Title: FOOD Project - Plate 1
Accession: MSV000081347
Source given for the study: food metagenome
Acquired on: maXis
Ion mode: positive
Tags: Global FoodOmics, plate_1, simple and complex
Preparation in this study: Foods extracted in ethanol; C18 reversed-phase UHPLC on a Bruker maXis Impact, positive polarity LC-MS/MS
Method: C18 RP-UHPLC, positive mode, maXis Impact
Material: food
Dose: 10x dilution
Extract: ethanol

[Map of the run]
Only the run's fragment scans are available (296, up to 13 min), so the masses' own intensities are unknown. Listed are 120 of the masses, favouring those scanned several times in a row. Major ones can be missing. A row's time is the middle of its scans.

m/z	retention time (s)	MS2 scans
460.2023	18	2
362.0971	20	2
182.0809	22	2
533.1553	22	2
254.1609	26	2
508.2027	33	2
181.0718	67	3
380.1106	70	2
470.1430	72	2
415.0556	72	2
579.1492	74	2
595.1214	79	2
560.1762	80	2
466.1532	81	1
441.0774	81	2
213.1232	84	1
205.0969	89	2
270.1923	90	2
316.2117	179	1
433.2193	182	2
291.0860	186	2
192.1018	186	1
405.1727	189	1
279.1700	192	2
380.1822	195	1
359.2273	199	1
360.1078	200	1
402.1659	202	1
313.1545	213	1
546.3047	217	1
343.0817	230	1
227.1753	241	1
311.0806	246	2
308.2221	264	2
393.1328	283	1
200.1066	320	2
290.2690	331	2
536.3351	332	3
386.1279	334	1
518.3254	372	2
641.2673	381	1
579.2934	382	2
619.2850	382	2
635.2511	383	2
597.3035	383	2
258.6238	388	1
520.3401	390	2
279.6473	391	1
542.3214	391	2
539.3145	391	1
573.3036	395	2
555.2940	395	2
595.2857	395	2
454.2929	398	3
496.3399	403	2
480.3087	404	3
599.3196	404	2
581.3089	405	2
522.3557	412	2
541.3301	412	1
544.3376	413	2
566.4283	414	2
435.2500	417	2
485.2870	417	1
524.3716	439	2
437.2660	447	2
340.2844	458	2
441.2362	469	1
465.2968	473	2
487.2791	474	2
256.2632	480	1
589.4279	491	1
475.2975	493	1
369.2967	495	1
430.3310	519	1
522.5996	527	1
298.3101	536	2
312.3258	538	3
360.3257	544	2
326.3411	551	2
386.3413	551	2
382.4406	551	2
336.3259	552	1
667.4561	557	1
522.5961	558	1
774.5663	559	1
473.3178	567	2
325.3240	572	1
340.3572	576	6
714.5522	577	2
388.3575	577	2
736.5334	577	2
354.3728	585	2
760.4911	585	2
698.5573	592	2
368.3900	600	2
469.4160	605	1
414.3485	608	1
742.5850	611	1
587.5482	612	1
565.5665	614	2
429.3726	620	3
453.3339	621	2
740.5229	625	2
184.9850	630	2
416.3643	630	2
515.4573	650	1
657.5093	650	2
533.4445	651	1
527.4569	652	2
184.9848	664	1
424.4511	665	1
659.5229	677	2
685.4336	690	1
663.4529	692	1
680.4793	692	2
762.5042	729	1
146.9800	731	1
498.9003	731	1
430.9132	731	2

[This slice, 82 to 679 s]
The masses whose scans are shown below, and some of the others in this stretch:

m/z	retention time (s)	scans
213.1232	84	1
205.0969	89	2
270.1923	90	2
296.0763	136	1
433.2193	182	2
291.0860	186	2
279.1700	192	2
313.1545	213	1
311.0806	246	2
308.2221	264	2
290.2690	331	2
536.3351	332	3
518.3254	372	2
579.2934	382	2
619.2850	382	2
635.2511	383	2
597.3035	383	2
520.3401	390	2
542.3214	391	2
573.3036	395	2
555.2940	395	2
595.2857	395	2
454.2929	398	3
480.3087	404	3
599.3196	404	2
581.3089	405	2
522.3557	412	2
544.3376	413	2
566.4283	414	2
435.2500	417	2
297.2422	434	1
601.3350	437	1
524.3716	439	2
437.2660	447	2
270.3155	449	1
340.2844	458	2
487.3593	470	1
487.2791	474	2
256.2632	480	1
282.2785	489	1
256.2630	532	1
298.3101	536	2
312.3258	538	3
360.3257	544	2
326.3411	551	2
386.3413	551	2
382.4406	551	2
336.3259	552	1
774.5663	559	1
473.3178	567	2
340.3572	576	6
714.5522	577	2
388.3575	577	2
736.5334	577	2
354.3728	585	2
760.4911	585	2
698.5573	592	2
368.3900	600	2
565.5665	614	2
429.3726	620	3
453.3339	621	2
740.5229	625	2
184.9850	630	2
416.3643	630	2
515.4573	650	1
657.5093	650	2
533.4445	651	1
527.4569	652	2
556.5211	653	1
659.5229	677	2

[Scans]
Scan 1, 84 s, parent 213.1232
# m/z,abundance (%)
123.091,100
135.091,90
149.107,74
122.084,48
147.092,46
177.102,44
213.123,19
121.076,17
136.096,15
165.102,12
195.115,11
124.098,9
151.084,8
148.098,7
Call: Ion C10H17N2O3+, likely [M+H]+ of C10H16N2O3; structure open. Confidence 0.99. Class: Diazines.
Structure candidates for C10H16N2O3 [M+H]+, most likely first:
  4-(5,6-dimethylpyrazin-2-yl)butane-1,2,3-triol, Cc1ncc(CC(O)C(O)CO)nc1C (13%)
  Cc1cnc(C)c(CC(O)C(O)CO)n1 (in silico) (6%)
  Cc1cnc(CC(O)C(O)CO)c(C)n1 (in silico) (3%)
  something else (78%)
Assigned peaks:
  213.123 = C10H17N2O3+ precursor
  177.102 = C10H13N2O+ (loss of 2 H2O)
  165.102 = C9H13N2O+ (loss of CH4O2)
  149.107 = C9H13N2+ (loss of CH2O2 + H2O)
  147.092 = C9H11N2+
  135.091 = C8H11N2+ (loss of C2H6O3)
  122.084 = C7H10N2+•
  121.076 = C7H9N2+ (loss of C3H8O3)

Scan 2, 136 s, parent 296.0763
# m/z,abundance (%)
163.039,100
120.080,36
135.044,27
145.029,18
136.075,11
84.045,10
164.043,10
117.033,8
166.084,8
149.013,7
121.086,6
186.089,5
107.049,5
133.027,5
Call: [M+H]+ of C13H13NO7; best candidate, uncertain: N-Caffeoyl-aspartic acid, O=C(O)CC(NC(=O)C=Cc1ccc(O)c(O)c1)C(=O)O. Confidence 0.62. Class: Carboxylic acids and derivatives.
Structure candidates for C13H13NO7 [M+H]+, most likely first:
  N-Caffeoyl-aspartic acid, O=C(O)CC(NC(=O)C=Cc1ccc(O)c(O)c1)C(=O)O (62%)
  something else (38%)
Assigned peaks:
  163.039 = C9H7O3+
  145.029 = C9H5O2+
  135.044 = C8H7O2+
  120.080 = C8H10N+
  117.033 = C8H5O+
  107.049 = C7H7O+

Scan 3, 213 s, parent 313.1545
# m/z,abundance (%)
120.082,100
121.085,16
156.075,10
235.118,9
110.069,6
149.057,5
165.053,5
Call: Ion formula probably C18H21N2O3+. This spectrum alone may not be enough to confirm it. Confidence 0.60.
Structure candidates for C18H20N2O3 [M+H]+, most likely first:
  Phe-Phe, NC(Cc1ccccc1)C(=O)NC(Cc1ccccc1)C(=O)O (46%)
  something else (54%)
Assigned peaks:
  120.082 = C8H10N+

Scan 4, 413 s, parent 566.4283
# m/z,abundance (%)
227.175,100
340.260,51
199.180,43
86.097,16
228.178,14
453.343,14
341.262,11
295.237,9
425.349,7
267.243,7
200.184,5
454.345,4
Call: Ion C30H56N5O5+, likely [M+H]+ of C30H55N5O5; structure open. Confidence 0.99. Class: Carboxylic acids and derivatives.
Structure candidates for C30H55N5O5 [M+H]+, most likely first:
  CC(C)CC1NC(=O)C(CC(C)C)NC(=O)C(CC(C)C)NC(=O)C(CC(C)C)NC(=O)C(CC(C)C)NC1=O (19%)
  Viscumamide, CCC(C)C1NC(=O)C(CC(C)C)NC(=O)C(C(C)CC)NC(=O)C(CC(C)C)NC(=O)C(CC(C)C)NC1=O (13%)
  Clavatustide C, CCC(C)C1NC(=O)C(CC(C)C)NC(=O)C(CC(C)C)NC(=O)C(CC(C)C)NC(=O)C(C(C)CC)NC1=O (7%)
  Cyclo-(L-Ile-Leu-Leu-Leu-Leu), CCC(C)C1NC(=O)C(CC(C)C)NC(=O)C(CC(C)C)NC(=O)C(CC(C)C)NC(=O)C(CC(C)C)NC1=O (7%)
  something else (54%)
Assigned peaks:
  453.343 = C24H45N4O4+
  425.349 = C23H45N4O3+
  340.260 = C18H34N3O3+
  295.237 = C17H31N2O2+
  267.243 = C16H31N2O+
  227.175 = C12H23N2O2+
  199.180 = C11H23N2O+
  86.097 = C5H12N+

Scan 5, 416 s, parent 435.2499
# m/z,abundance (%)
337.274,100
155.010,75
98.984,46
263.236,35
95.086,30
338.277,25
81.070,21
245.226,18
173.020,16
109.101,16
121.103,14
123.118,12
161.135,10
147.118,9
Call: A weak lead: LPA 18:2, C21H39O7P, [M+H]+. Confidence 0.58.
Assigned peaks:
  337.274 = C21H37O3+ (loss of H3PO4)
  263.236 = C18H31O+
  245.226 = C18H29+
  173.020 = C3H10O6P+
  155.010 = C3H8O5P+
  147.118 = C11H15+
  123.118 = C9H15+
  109.101 = C8H13+
  98.984 = H4O4P+
  95.086 = C7H11+
  81.070 = C6H9+

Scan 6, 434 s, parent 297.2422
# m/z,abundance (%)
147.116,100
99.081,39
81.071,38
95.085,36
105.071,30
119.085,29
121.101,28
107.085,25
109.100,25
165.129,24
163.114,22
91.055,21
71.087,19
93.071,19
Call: A weak lead: FA 18:2;O, C18H32O3, [M+H]+. This scan alone may not settle the call. Confidence 0.52.
Assigned peaks:
  147.116 = C11H15+
  121.101 = C9H13+
  119.085 = C9H11+
  107.085 = C8H11+
  105.071 = C8H9+
  99.081 = C6H11O+
  95.085 = C7H11+
  93.071 = C7H9+
  81.071 = C6H9+

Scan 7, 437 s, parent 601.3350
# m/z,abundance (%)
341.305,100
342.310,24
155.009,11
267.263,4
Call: A weak lead: LPI 18:0, C27H53O12P, [M+H]+. This spectrum alone may not be enough to confirm it. Confidence 0.53.
Assigned peaks:
  341.305 = C21H41O3+

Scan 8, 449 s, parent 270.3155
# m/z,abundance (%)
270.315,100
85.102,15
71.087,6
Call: Composition C18H40N+; not identified further. Confidence 1.00. Class: Organonitrogen compounds.
Assigned peaks:
  270.315 = C18H40N+ precursor
  85.102 = C6H13+

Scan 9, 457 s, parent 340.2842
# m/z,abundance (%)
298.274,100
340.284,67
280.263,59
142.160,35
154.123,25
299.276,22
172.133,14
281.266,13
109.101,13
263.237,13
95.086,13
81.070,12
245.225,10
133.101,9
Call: Ion C20H38NO3+, likely [M+H]+ of C20H37NO3; structure open. Confidence 0.78. Class: Fatty Acyls.
Assigned peaks:
  340.284 = C20H38NO3+ precursor
  298.274 = C18H36NO2+ (loss of C2H2O)
  280.263 = C18H34NO+ (loss of C2H4O2)
  263.237 = C18H31O+ (loss of C2H7NO2)
  245.225 = C18H29+
  172.133 = C9H18NO2+
  154.123 = C9H16NO+
  142.160 = C9H20N+
  133.101 = C10H13+
  109.101 = C8H13+
  95.086 = C7H11+
  81.070 = C6H9+

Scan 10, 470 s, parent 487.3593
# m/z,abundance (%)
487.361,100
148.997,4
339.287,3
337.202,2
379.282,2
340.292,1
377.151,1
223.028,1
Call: Ion formula probably C25H52NaO7+. Another ion of the same compound would help confirm this.

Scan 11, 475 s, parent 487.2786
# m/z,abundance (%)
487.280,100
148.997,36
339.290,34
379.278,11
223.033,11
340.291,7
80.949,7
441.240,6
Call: Ion C23H45NaO7P+, likely [M+Na]+ of C23H45O7P; structure open. Confidence 0.88. Class: Glycerophospholipids. This scan alone may not settle the call.
Assigned peaks:
  487.280 = C23H45NaO7P+ precursor
  339.290 = C21H39O3+
  223.033 = C5H13NaO6P+
  148.997 = C2H7NaO4P+

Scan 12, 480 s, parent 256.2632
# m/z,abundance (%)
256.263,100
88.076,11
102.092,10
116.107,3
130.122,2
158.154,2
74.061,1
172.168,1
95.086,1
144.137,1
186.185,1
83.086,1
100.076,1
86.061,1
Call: Likely Palmitamide, CCCCCCCCCCCCCCCC(N)=O or a close isomer (C16H33NO, [M+H]+). Confidence 0.76. Class: Fatty Acyls.
Assigned peaks:
  256.263 = C16H34NO+ precursor
  186.185 = C11H24NO+ (loss of C5H10)
  158.154 = C9H20NO+ (loss of C7H14)
  130.122 = C7H16NO+
  116.107 = C6H14NO+
  102.092 = C5H12NO+
  100.076 = C5H10NO+
  95.086 = C7H11+
  88.076 = C4H10NO+
  86.061 = C4H8NO+
  83.086 = C6H11+
  74.061 = C3H8NO+

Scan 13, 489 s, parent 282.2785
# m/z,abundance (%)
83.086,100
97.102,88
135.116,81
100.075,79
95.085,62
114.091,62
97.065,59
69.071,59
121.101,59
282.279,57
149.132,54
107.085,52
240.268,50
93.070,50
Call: A weak lead: FA 18:1 amide, C18H35NO, [M+H]+. Confidence 0.51.
Assigned peaks:
  282.279 = C18H36NO+ precursor
  240.268 = C16H34N+ (loss of C2H2O)
  149.132 = C11H17+
  135.116 = C10H15+
  121.101 = C9H13+
  114.091 = C6H12NO+
  107.085 = C8H11+
  100.075 = C5H10NO+
  97.102 = C7H13+
  97.065 = C6H9O+
  95.085 = C7H11+
  93.070 = C7H9+
  83.086 = C6H11+

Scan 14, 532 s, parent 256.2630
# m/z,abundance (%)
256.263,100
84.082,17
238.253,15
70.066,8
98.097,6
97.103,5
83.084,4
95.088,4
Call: Ion C16H34NO+, likely [M+H]+ of C16H33NO; structure open. This scan alone may not settle the call. Confidence 0.78.
Assigned peaks:
  256.263 = C16H34NO+ precursor
  238.253 = C16H32N+ (loss of H2O)
  98.097 = C6H12N+
  84.082 = C5H10N+

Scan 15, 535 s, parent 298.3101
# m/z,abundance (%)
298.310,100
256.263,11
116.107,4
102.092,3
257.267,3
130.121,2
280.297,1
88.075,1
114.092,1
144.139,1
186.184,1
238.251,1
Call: Tentatively N-ethylheptadecanamide, CCCCCCCCCCCCCCCCC(=O)NCC or a related isomer (C19H39NO, [M+H]+). Confidence 0.51. Class: Fatty Acyls.
Assigned peaks:
  298.310 = C19H40NO+ precursor
  256.263 = C16H34NO+ (loss of C3H6)
  144.139 = C8H18NO+
  116.107 = C6H14NO+
  114.092 = C6H12NO+
  102.092 = C5H12NO+
  88.075 = C4H10NO+

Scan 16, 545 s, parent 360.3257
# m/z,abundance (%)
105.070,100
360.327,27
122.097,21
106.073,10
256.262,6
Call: Likely C16 0 N-Acyl 2-phenylethylamine, CCCCCCCCCCCCCCCC(=O)NCCc1ccccc1 or a close isomer (C24H41NO, [M+H]+). Confidence 0.80. Class: Fatty Acyls.
Assigned peaks:
  360.327 = C24H42NO+ precursor
  256.262 = C16H34NO+
  122.097 = C8H12N+
  105.070 = C8H9+

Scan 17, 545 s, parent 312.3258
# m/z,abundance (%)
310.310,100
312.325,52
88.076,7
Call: Composition C20H42NO+; not identified further.

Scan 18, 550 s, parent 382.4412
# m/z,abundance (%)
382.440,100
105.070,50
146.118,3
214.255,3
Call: Ion formula probably C26H56N+. This scan alone may not settle the call.

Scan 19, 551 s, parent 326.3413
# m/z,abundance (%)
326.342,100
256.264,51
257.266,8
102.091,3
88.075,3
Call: Ion C21H44NO+, likely [M+H]+ of C21H43NO; structure open. Confidence 1.00. Class: Fatty Acyls.
Structure candidates for C21H43NO [M+H]+, most likely first:
  amylamine-C16:0, CCCCCCCCCCCCCCCC(=O)NCCCCC (16%)
  N-(3-methylbutyl)hexadecanamide, CCCCCCCCCCCCCCCC(=O)NCCC(C)C (10%)
  CCCCCCCCCCCCCCCC(=O)NCC(C)CC (in silico) (6%)
  something else (68%)
Assigned peaks:
  326.342 = C21H44NO+ precursor
  256.264 = C16H34NO+ (loss of C5H10)
  102.091 = C5H12NO+
  88.075 = C4H10NO+

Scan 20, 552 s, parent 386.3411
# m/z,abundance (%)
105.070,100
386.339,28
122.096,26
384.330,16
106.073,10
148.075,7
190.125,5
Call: A weak lead: FA 18:1 amide of phenethylamine, C26H43NO, [M+H]+. This scan alone may not settle the call. Confidence 0.61.
Assigned peaks:
  386.339 = C26H44NO+ precursor
  148.075 = C9H10NO+
  122.096 = C8H12N+
  105.070 = C8H9+

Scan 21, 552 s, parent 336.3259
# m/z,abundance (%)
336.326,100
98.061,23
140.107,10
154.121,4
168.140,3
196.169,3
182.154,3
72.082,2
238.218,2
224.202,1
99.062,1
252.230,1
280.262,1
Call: A weak lead: FA 18:1 amide of pyrrolidine, C22H41NO, [M+H]+. Confidence 0.55.
Assigned peaks:
  336.326 = C22H42NO+ precursor
  224.202 = C14H26NO+
  196.169 = C12H22NO+
  182.154 = C11H20NO+
  140.107 = C8H14NO+
  98.061 = C5H8NO+
  72.082 = C4H10N+

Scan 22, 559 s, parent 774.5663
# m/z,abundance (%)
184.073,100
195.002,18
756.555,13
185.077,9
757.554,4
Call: Ion C42H81NO9P+, likely [M+H]+ of C42H80NO9P; structure open. Confidence 0.79. Class: Glycerophospholipids.
Assigned peaks:
  756.555 = C42H79NO8P+ (loss of H2O)
  184.073 = C5H15NO4P+

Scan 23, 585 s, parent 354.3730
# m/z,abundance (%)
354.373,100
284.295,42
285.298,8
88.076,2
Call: Ion C23H48NO+, likely [M+H]+ of C23H47NO; structure open. Confidence 1.00. Class: Fatty Acyls.
Assigned peaks:
  354.373 = C23H48NO+ precursor
  284.295 = C18H38NO+ (loss of C5H10)
  88.076 = C4H10NO+

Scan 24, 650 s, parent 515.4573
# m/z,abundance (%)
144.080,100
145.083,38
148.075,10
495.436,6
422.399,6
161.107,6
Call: By mass alone: 161.107 C10H13N2+, 144.080 C10H10N+.

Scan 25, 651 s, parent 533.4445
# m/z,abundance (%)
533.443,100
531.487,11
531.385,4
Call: Composition C34H58N2NaO+; not identified further. Another ion of the same compound would help confirm this.

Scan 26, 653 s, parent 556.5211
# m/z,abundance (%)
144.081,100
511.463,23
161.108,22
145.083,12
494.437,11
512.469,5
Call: Losses from the precursor: C2H7N to 511.463. By mass alone: 161.108 C10H13N2+, 144.081 C10H10N+. Ranked ion formulas (unconfirmed): C36H66N3O+, score 0.14.

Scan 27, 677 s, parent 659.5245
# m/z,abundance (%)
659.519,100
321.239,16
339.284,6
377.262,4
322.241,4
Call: Ion formula probably C39H72NaO6+. This scan alone may not settle the call. Confidence 0.81.
Assigned peaks:
  659.519 = C39H72NaO6+ precursor
  321.239 = C18H34NaO3+

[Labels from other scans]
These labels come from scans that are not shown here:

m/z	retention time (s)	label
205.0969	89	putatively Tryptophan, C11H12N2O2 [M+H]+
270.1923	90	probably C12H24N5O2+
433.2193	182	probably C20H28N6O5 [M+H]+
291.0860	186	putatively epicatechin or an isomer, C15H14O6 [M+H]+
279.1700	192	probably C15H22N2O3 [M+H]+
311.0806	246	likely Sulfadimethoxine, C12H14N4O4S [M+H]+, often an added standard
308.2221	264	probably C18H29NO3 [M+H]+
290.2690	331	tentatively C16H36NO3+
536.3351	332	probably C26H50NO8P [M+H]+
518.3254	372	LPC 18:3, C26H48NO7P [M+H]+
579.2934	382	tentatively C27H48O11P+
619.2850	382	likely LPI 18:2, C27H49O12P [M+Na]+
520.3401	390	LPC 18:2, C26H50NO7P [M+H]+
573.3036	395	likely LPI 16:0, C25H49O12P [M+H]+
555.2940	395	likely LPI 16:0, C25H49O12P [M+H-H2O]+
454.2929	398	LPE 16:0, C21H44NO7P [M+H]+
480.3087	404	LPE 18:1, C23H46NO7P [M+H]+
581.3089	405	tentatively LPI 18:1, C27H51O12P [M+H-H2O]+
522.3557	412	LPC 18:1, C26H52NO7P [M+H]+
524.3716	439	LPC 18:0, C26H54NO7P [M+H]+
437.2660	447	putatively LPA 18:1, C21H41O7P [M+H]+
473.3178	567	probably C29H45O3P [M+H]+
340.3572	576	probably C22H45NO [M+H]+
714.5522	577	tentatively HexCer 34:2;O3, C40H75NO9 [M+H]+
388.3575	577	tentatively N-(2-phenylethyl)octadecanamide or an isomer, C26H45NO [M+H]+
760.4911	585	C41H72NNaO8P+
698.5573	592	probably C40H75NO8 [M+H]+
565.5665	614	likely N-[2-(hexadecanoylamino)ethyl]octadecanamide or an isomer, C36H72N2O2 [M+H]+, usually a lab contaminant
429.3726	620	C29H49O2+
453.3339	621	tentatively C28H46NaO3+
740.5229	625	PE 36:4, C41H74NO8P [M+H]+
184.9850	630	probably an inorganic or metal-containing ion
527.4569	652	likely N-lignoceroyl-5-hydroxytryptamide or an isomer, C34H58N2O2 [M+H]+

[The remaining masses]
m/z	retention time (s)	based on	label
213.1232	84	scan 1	probably C10H16N2O3 [M+H]+
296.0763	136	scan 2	tentatively N-Caffeoyl-aspartic acid, C13H13NO7 [M+H]+
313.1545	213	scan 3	tentatively C18H21N2O3+
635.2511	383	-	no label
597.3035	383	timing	probably [M+H]+ of the molecule that gives 619.2850 (likely LPI 18:2)
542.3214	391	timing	probably [M+Na]+ of the molecule that gives 520.3401 (LPC 18:2)
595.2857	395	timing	probably [M+Na]+ of the molecule that gives 573.3036 (likely LPI 16:0)
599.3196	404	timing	probably [M+H]+ of the molecule that gives 581.3089 (tentatively LPI 18:1)
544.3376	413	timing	probably [M+Na]+ of the molecule that gives 522.3557 (LPC 18:1)
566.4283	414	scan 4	probably C30H55N5O5 [M+H]+
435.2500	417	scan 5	tentatively LPA 18:2, C21H39O7P [M+H]+
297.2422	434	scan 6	tentatively FA 18:2;O, C18H32O3 [M+H]+
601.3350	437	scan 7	tentatively LPI 18:0, C27H53O12P [M+H]+
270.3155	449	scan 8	C18H40N+
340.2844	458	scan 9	probably C20H37NO3 [M+H]+
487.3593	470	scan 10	tentatively C25H52NaO7+
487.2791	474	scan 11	probably C23H45O7P [M+Na]+
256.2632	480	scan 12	likely Palmitamide or an isomer, C16H33NO [M+H]+, usually a lab contaminant
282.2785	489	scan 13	tentatively FA 18:1 amide, C18H35NO [M+H]+, usually a lab contaminant
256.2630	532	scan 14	probably C16H33NO [M+H]+
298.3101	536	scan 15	tentatively N-ethylheptadecanamide or an isomer, C19H39NO [M+H]+, usually a lab contaminant
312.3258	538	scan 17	probably C20H42NO+
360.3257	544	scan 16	likely C16 0 N-Acyl 2-phenylethylamine or an isomer, C24H41NO [M+H]+
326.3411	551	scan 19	probably C21H43NO [M+H]+
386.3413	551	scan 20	tentatively FA 18:1 amide of phenethylamine, C26H43NO [M+H]+
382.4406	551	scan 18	tentatively C26H56N+
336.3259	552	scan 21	tentatively FA 18:1 amide of pyrrolidine, C22H41NO [M+H]+, usually a lab contaminant
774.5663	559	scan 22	probably C42H80NO9P [M+H]+
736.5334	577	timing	probably [M+Na]+ of the molecule that gives 714.5522 (tentatively HexCer 34:2;O3)
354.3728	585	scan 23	probably C23H47NO [M+H]+
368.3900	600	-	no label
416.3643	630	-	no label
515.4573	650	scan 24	no label
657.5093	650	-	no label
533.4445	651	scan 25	probably C34H58N2NaO+
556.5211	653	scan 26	no label
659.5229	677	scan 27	tentatively C39H72NaO6+

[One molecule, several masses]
- At 382 s, 2 masses probably come from one molecule, likely LPI 18:2 (C27H49O12P): 619.2850 [M+Na]+ and 597.3035 [M+H]+.
- At 390 s, 2 masses probably come from one molecule, LPC 18:2 (C26H50NO7P): 520.3401 [M+H]+ and 542.3214 [M+Na]+.
- At 395 s, 2 masses probably come from one molecule, likely LPI 16:0 (C25H49O12P): 573.3036 [M+H]+ and 595.2857 [M+Na]+.
- At 405 s, 2 masses probably come from one molecule, tentatively LPI 18:1 (C27H51O12P): 581.3089 [M+H-H2O]+ and 599.3196 [M+H]+.
- At 412 s, 2 masses probably come from one molecule, LPC 18:1 (C26H52NO7P): 522.3557 [M+H]+ and 544.3376 [M+Na]+.
- At 577 s, 2 masses probably come from one molecule, tentatively HexCer 34:2;O3 (C40H75NO9): 714.5522 [M+H]+ and 736.5334 [M+Na]+.